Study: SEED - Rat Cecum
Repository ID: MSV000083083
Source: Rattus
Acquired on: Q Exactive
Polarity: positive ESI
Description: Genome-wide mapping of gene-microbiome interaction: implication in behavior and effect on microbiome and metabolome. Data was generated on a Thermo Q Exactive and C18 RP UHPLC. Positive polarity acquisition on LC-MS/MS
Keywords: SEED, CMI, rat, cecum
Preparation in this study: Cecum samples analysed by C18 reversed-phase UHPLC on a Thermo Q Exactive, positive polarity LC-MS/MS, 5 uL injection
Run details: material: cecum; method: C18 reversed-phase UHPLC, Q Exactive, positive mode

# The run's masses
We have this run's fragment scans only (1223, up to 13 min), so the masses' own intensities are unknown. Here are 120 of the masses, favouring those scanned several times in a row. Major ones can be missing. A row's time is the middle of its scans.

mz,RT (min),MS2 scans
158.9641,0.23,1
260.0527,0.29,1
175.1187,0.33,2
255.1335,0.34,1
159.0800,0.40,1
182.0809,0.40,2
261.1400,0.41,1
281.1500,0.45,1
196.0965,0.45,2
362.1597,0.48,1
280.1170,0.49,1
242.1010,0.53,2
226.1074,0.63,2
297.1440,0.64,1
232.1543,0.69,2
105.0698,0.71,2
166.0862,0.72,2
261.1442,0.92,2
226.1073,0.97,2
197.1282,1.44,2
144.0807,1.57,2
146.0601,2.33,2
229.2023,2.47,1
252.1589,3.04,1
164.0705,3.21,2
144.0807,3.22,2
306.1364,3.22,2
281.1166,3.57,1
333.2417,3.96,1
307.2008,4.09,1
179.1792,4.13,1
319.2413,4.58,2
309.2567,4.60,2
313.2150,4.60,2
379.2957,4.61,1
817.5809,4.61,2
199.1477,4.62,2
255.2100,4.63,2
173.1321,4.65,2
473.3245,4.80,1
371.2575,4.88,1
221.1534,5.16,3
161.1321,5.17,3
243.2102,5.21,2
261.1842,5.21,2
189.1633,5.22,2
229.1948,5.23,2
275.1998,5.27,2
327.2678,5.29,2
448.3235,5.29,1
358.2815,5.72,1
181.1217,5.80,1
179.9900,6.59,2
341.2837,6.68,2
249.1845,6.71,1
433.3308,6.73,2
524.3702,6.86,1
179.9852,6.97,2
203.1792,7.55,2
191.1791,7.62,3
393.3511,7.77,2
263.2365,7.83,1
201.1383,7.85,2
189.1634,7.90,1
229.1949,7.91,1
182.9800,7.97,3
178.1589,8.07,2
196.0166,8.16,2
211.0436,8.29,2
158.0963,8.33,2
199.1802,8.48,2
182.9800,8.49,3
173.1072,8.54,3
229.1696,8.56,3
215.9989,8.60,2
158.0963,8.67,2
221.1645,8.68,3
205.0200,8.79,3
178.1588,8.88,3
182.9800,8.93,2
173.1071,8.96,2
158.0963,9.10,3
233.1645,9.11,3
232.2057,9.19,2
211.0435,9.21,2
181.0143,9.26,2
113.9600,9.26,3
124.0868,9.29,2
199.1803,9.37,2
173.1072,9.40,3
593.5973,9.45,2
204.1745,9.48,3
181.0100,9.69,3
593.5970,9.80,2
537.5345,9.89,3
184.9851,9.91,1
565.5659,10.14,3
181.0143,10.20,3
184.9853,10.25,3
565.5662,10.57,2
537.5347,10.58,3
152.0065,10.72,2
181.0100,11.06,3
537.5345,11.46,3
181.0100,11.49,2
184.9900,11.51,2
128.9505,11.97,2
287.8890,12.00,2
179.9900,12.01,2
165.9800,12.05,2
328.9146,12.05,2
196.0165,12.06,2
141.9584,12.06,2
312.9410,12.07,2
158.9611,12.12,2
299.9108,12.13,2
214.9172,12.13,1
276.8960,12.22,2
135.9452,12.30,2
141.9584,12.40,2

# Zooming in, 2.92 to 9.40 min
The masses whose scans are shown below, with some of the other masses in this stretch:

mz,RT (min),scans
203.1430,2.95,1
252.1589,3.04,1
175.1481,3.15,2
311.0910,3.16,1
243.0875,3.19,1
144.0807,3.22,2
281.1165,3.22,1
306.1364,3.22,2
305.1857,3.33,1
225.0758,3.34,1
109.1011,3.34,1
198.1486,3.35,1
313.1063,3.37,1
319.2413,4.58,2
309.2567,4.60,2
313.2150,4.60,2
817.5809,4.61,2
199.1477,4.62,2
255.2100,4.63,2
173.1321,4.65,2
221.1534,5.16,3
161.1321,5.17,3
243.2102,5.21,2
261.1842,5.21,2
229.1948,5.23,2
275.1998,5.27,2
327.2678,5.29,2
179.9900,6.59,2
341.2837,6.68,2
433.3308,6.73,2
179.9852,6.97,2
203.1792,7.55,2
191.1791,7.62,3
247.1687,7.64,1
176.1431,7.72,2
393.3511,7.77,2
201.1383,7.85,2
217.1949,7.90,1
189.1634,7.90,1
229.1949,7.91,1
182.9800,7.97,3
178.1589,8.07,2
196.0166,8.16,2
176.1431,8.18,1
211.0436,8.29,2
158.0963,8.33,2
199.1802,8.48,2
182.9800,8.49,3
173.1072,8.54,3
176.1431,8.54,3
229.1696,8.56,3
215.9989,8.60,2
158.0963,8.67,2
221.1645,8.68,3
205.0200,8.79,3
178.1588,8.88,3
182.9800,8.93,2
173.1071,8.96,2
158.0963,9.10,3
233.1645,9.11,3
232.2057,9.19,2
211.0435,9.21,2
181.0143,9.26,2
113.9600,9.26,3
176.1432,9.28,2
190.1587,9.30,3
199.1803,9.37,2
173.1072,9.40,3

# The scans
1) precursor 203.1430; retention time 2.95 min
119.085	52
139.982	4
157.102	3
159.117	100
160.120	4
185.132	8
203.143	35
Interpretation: The ion is C14H19O+. Estimated probability 0.99.
Assigned peaks: 119.085 = C9H11+ loss of C5H8O | 159.117 = C12H15+ loss of C2H4O | 185.132 = C14H17+ loss of H2O | 203.143 = C14H19O+ (precursor)

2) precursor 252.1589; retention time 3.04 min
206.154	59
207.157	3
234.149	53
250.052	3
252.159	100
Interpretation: Likely formula C14H21NO3 ([M+H]+, ion C14H22NO3+). Estimated probability 0.93.
Candidates for C14H21NO3 [M+H]+, with the chance of each: CC(C)CC(NCCc1ccc(O)cc1)C(=O)O: 10% | 8-(5-hydroxy-6-methyl-2-pyridinyl)octanoic acid, Cc1nc(CCCCCCCC(=O)O)ccc1O: 6% | 2-[(2-hydroxy-2-phenylethyl)amino]-4-methylpentanoic acid, CC(C)CC(NCC(O)c1ccccc1)C(=O)O: 5% | other: 79%
Assigned peaks: 206.154 = C13H20NO+ loss of CH2O2 | 234.149 = C14H20NO2+ loss of H2O | 252.159 = C14H22NO3+ (precursor)

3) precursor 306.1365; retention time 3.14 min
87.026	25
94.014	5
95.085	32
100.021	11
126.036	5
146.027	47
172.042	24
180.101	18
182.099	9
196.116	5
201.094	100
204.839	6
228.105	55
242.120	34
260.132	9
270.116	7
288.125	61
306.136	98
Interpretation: Likely formula C13H23NO5S ([M+H]+, ion C13H24NO5S+). Estimated probability 0.99. Class: Carboxylic acids and derivatives.
Assigned peaks: 87.026 = C4H7S+ | 95.085 = C7H11+ | 100.021 = C4H6NS+ | 126.036 = C6H8NS+ | 146.027 = C5H8NO2S+ | 172.042 = C7H10NO2S+ | 180.101 = C10H14NO2+ | 182.099 = C10H16NS+ | 196.116 = C11H18NS+ | 201.094 = C10H17O2S+ | 228.105 = C11H18NO2S+ loss of C2H6O3 | 242.120 = C12H20NO2S+ loss of CH2O2 + H2O | 260.132 = C12H22NO3S+ loss of CH2O2 | 270.116 = C13H20NO3S+ loss of 2 H2O | 288.125 = C13H22NO4S+ loss of H2O | 306.136 = C13H24NO5S+ (precursor)

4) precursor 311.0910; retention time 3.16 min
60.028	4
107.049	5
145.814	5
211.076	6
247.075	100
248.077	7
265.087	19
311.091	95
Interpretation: Likely formula C18H14O5 ([M+H]+, ion C18H15O5+). Estimated probability 0.95.
Assigned peaks: 107.049 = C7H7O+ | 211.076 = C14H11O2+ | 247.075 = C17H11O2+ loss of CH2O2 + H2O | 311.091 = C18H15O5+ (precursor)

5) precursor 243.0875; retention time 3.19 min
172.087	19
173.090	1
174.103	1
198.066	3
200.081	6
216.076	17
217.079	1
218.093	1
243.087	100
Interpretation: [M+H]+ of C12H10N4O2: lumichrome, Cc1cc2nc3[nH]c(=O)[nH]c(=O)c3nc2cc1C. Estimated probability 0.95. Class: Pteridines and derivatives.
Candidates for C12H10N4O2 [M+H]+, with the chance of each: lumichrome, Cc1cc2nc3[nH]c(=O)[nH]c(=O)c3nc2cc1C: 95% | other: 5%
Assigned peaks: 172.087 = C10H10N3+ loss of C2HNO2 | 198.066 = C11H8N3O+ loss of CH3NO | 200.081 = C11H10N3O+ loss of HNCO | 216.076 = C11H10N3O2+ loss of HCN | 243.087 = C12H11N4O2+ (precursor)

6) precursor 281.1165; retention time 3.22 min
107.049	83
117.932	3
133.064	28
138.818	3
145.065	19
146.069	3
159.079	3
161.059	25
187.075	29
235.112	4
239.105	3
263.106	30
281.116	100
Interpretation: The ion is C18H17O3+. Estimated probability 1.00.
Assigned peaks: 107.049 = C7H7O+ | 133.064 = C9H9O+ | 145.065 = C10H9O+ | 161.059 = C10H9O2+ | 187.075 = C12H11O2+ loss of C6H6O | 235.112 = C17H15O+ loss of CH2O2 | 263.106 = C18H15O2+ loss of H2O | 281.116 = C18H17O3+ (precursor)

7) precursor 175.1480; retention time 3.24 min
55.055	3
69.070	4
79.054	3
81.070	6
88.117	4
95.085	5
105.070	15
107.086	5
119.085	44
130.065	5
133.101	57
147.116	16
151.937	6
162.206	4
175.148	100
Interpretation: The ion is C13H19+. Estimated probability 1.00.
Candidates for C13H20O [M+H-H2O]+, with the chance of each: 2,5,5-trimethyl-1,3,6,7-tetrahydronaphthalen-2-ol, CC1(O)CC=C2C(=CCCC2(C)C)C1: 12% | CC1=CC2=CC(O)CC(C)(C)C2CC1 (in silico): 3% | other: 85%
Assigned peaks: 55.055 = C4H7+ | 69.070 = C5H9+ | 79.054 = C6H7+ loss of C7H12 | 81.070 = C6H9+ loss of C7H10 | 95.085 = C7H11+ loss of C6H8 | 105.070 = C8H9+ loss of C5H10 | 107.086 = C8H11+ loss of C5H8 | 119.085 = C9H11+ loss of C4H8 | 133.101 = C10H13+ loss of C3H6 | 147.116 = C11H15+ loss of C2H4 | 175.148 = C13H19+ (precursor)

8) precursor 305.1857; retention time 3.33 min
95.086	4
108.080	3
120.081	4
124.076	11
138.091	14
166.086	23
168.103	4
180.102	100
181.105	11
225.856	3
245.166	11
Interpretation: The ion is C17H25N2O3+. Estimated probability 0.98.
Assigned peaks: 124.076 = C7H10NO+ | 138.091 = C8H12NO+ | 166.086 = C9H12NO2+ | 180.102 = C10H14NO2+

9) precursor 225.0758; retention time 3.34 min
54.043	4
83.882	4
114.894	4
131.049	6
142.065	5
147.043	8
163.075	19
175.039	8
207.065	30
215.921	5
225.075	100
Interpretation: Likely formula C11H12O5 ([M+H]+, ion C11H13O5+). Estimated probability 0.86.
Candidates for C11H12O5 [M+H]+, with the chance of each: Sinapic acid, COc1cc(C=CC(=O)O)cc(OC)c1O: 13% | other: 87%
Assigned peaks: 131.049 = C9H7O+ loss of C2H6O4 | 147.043 = C9H7O2+ loss of C2H6O3 | 163.075 = C10H11O2+ loss of CH2O3 | 175.039 = C10H7O3+ | 207.065 = C11H11O4+ loss of H2O | 225.075 = C11H13O5+ (precursor)

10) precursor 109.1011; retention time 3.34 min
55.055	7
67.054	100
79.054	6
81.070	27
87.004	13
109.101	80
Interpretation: The ion is C8H13+. Estimated probability 1.00.
Assigned peaks: 55.055 = C4H7+ loss of C4H6 | 67.054 = C5H7+ loss of C3H6 | 79.054 = C6H7+ loss of C2H6 | 81.070 = C6H9+ loss of C2H4 | 109.101 = C8H13+ (precursor)

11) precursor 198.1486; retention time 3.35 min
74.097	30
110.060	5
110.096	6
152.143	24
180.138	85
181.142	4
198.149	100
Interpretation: The ion is C11H20NO2+. Estimated probability 0.99.
Assigned peaks: 74.097 = C4H12N+ | 110.060 = C6H8NO+ loss of C5H12O | 110.096 = C7H12N+ loss of C4H8O2 | 152.143 = C10H18N+ loss of CH2O2 | 180.138 = C11H18NO+ loss of H2O | 198.149 = C11H20NO2+ (precursor)

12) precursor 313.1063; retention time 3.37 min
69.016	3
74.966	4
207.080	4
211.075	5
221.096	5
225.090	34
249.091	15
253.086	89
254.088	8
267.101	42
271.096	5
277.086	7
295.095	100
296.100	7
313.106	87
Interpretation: Likely formula C18H16O5 ([M+H]+, ion C18H17O5+). Estimated probability 0.90.
Assigned peaks: 211.075 = C14H11O2+ | 221.096 = C16H13O+ loss of C2H4O4 | 225.090 = C15H13O2+ loss of C3H4O3 | 249.091 = C17H13O2+ loss of CH2O2 + H2O | 253.086 = C16H13O3+ loss of C2H4O2 | 267.101 = C17H15O3+ loss of CH2O2 | 271.096 = C16H15O4+ loss of C2H2O | 277.086 = C18H13O3+ loss of 2 H2O | 295.095 = C18H15O4+ loss of H2O | 313.106 = C18H17O5+ (precursor)

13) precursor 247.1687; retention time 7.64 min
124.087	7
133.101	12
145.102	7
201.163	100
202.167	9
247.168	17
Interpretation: The ion is C16H23O2+. Estimated probability 1.00.
Assigned peaks: 133.101 = C10H13+ | 145.102 = C11H13+ | 201.163 = C15H21+ loss of CH2O2 | 247.168 = C16H23O2+ (precursor)

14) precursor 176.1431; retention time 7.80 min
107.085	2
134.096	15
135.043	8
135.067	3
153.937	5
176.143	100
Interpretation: The ion is C12H18N+. Estimated probability 0.96.
Assigned peaks: 107.085 = C8H11+ loss of C4H7N | 134.096 = C9H12N+ loss of C3H6 | 176.143 = C12H18N+ (precursor)

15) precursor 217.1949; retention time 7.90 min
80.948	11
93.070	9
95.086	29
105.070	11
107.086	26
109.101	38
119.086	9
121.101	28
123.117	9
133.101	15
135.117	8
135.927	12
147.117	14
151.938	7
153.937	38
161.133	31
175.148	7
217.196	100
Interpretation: The ion is C16H25+. Estimated probability 1.00.
Assigned peaks: 93.070 = C7H9+ | 95.086 = C7H11+ | 105.070 = C8H9+ | 107.086 = C8H11+ | 109.101 = C8H13+ | 119.086 = C9H11+ loss of C7H14 | 121.101 = C9H13+ loss of C7H12 | 123.117 = C9H15+ loss of C7H10 | 133.101 = C10H13+ loss of C6H12 | 135.117 = C10H15+ loss of C6H10 | 147.117 = C11H15+ loss of C5H10 | 161.133 = C12H17+ loss of C4H8 | 175.148 = C13H19+ loss of C3H6 | 217.196 = C16H25+ (precursor)

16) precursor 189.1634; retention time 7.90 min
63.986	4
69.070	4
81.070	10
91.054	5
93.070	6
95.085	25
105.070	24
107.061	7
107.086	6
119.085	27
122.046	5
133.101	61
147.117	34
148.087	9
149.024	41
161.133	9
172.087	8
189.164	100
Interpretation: The ion is C14H21+. Estimated probability 1.00.
Candidates for C14H22O [M+H-H2O]+, with the chance of each: C=C(C)C1CCC2(C)CCC(O)C=C2C1: 9% | CC1(O)CCC2C=CCC3C(C21)C3(C)C (in silico): 3% | CC1=CC2(C=CC(C)O2)C(C(C)C)CC1: 3% | other: 85%
Assigned peaks: 69.070 = C5H9+ | 81.070 = C6H9+ | 91.054 = C7H7+ loss of C7H14 | 93.070 = C7H9+ loss of C7H12 | 95.085 = C7H11+ loss of C7H10 | 105.070 = C8H9+ loss of C6H12 | 107.086 = C8H11+ loss of C6H10 | 119.085 = C9H11+ loss of C5H10 | 133.101 = C10H13+ loss of C4H8 | 147.117 = C11H15+ loss of C3H6 | 161.133 = C12H17+ loss of C2H4 | 189.164 = C14H21+ (precursor)

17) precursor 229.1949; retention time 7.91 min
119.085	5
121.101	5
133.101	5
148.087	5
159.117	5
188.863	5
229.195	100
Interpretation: The ion is C17H25+. Estimated probability 1.00.
Assigned peaks: 119.085 = C9H11+ | 121.101 = C9H13+ | 133.101 = C10H13+ loss of C7H12 | 159.117 = C12H15+ loss of C5H10 | 229.195 = C17H25+ (precursor)

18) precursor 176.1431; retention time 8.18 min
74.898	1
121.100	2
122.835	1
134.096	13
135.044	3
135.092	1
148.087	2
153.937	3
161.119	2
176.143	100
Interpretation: The ion is C12H18N+. Estimated probability 0.99.
Assigned peaks: 121.100 = C9H13+ loss of C3H5N | 134.096 = C9H12N+ loss of C3H6 | 161.119 = C11H15N+• | 176.143 = C12H18N+ (precursor)

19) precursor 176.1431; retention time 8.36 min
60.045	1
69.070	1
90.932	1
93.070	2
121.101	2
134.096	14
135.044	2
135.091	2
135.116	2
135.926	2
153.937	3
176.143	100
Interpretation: The ion is C12H18N+. Estimated probability 1.00.
Assigned peaks: 69.070 = C5H9+ | 93.070 = C7H9+ loss of C5H9N | 121.101 = C9H13+ loss of C3H5N | 134.096 = C9H12N+ loss of C3H6 | 176.143 = C12H18N+ (precursor)

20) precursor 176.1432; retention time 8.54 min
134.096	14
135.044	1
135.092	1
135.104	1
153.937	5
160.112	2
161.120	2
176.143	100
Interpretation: The ion is C12H18N+. Estimated probability 1.00.
Assigned peaks: 134.096 = C9H12N+ loss of C3H6 | 160.112 = C11H14N+ loss of CH4 | 161.120 = C11H15N+• | 176.143 = C12H18N+ (precursor)

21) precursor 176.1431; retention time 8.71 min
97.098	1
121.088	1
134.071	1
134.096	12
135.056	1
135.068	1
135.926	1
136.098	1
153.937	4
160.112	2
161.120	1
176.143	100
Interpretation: The ion is C12H18N+. Estimated probability 1.00.
Assigned peaks: 134.096 = C9H12N+ loss of C3H6 | 160.112 = C11H14N+ loss of CH4 | 176.143 = C12H18N+ (precursor)

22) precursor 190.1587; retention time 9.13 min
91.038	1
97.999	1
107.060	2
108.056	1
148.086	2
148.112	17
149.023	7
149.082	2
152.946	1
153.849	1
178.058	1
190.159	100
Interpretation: The ion is C13H20N+. Estimated probability 1.00.
Assigned peaks: 148.112 = C10H14N+ loss of C3H6 | 190.159 = C13H20N+ (precursor)

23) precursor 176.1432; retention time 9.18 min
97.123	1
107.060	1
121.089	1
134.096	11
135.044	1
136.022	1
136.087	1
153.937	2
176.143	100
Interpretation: The ion is C12H18N+. Estimated probability 0.99.
Assigned peaks: 134.096 = C9H12N+ loss of C3H6 | 176.143 = C12H18N+ (precursor)

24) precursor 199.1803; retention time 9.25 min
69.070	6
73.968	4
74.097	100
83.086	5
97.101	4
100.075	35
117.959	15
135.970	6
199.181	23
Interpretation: Likely formula C11H22N2O ([M+H]+, ion C11H23N2O+). Estimated probability 0.97. Class: Organic carbonic acids and derivatives.
Candidates for C11H22N2O [M+H]+, with the chance of each: 3-cyclohexyl-1,1-diethylurea, CCN(CC)C(=O)NC1CCCCC1: 35% | other: 65%
Assigned peaks: 69.070 = C5H9+ | 74.097 = C4H12N+ | 83.086 = C6H11+ | 100.075 = C5H10NO+ loss of C6H13N | 199.181 = C11H23N2O+ (precursor)

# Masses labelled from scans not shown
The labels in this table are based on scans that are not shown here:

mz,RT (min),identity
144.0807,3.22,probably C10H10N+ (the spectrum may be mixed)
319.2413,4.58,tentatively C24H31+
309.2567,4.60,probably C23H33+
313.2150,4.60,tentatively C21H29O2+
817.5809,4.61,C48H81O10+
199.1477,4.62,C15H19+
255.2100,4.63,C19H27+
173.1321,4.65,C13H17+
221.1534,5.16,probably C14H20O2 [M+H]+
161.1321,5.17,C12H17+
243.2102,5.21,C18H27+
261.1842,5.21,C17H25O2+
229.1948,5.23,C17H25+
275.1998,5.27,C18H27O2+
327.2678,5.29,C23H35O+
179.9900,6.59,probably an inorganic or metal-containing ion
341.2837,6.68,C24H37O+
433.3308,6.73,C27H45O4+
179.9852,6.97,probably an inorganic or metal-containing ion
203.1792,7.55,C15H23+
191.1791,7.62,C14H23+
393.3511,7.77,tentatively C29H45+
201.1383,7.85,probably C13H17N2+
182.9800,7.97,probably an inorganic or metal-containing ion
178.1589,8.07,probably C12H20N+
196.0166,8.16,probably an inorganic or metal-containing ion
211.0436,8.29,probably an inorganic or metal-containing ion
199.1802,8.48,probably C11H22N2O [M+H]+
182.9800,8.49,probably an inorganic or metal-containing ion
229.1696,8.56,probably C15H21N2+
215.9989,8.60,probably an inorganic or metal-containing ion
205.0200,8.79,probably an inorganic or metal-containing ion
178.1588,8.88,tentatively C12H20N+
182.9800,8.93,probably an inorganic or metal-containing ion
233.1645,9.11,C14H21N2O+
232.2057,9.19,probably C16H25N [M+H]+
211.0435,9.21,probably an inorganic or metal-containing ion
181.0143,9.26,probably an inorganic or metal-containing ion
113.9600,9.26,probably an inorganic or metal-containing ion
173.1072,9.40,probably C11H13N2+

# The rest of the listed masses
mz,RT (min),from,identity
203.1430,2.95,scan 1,C14H19O+
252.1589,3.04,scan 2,probably C14H21NO3 [M+H]+
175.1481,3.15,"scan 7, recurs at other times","C13H19+ (perhaps background, or a peak's tail)"
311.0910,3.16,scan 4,probably C18H14O5 [M+H]+
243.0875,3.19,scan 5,"lumichrome, C12H10N4O2 [M+H]+"
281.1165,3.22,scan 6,C18H17O3+
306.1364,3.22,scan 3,probably C13H23NO5S [M+H]+
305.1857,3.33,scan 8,C17H25N2O3+
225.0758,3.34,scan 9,probably C11H12O5 [M+H]+
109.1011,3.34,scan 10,C8H13+
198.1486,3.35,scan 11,C11H20NO2+
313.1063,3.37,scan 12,probably C18H16O5 [M+H]+
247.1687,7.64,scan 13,C16H23O2+
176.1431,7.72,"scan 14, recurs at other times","C12H18N+ (perhaps background, or a peak's tail)"
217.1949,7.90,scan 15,C16H25+
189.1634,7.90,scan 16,C14H21+
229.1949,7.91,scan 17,C17H25+
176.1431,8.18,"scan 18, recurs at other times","C12H18N+ (perhaps background, or a peak's tail)"
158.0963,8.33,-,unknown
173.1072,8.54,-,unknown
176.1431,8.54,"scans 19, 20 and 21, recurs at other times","C12H18N+ (perhaps background, or a peak's tail)"
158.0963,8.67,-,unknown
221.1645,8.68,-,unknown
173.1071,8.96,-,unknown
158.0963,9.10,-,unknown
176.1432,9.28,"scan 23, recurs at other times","C12H18N+ (perhaps background, or a peak's tail)"
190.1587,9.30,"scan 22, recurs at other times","C13H20N+ (perhaps background, or a peak's tail)"
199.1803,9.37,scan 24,probably C11H22N2O [M+H]+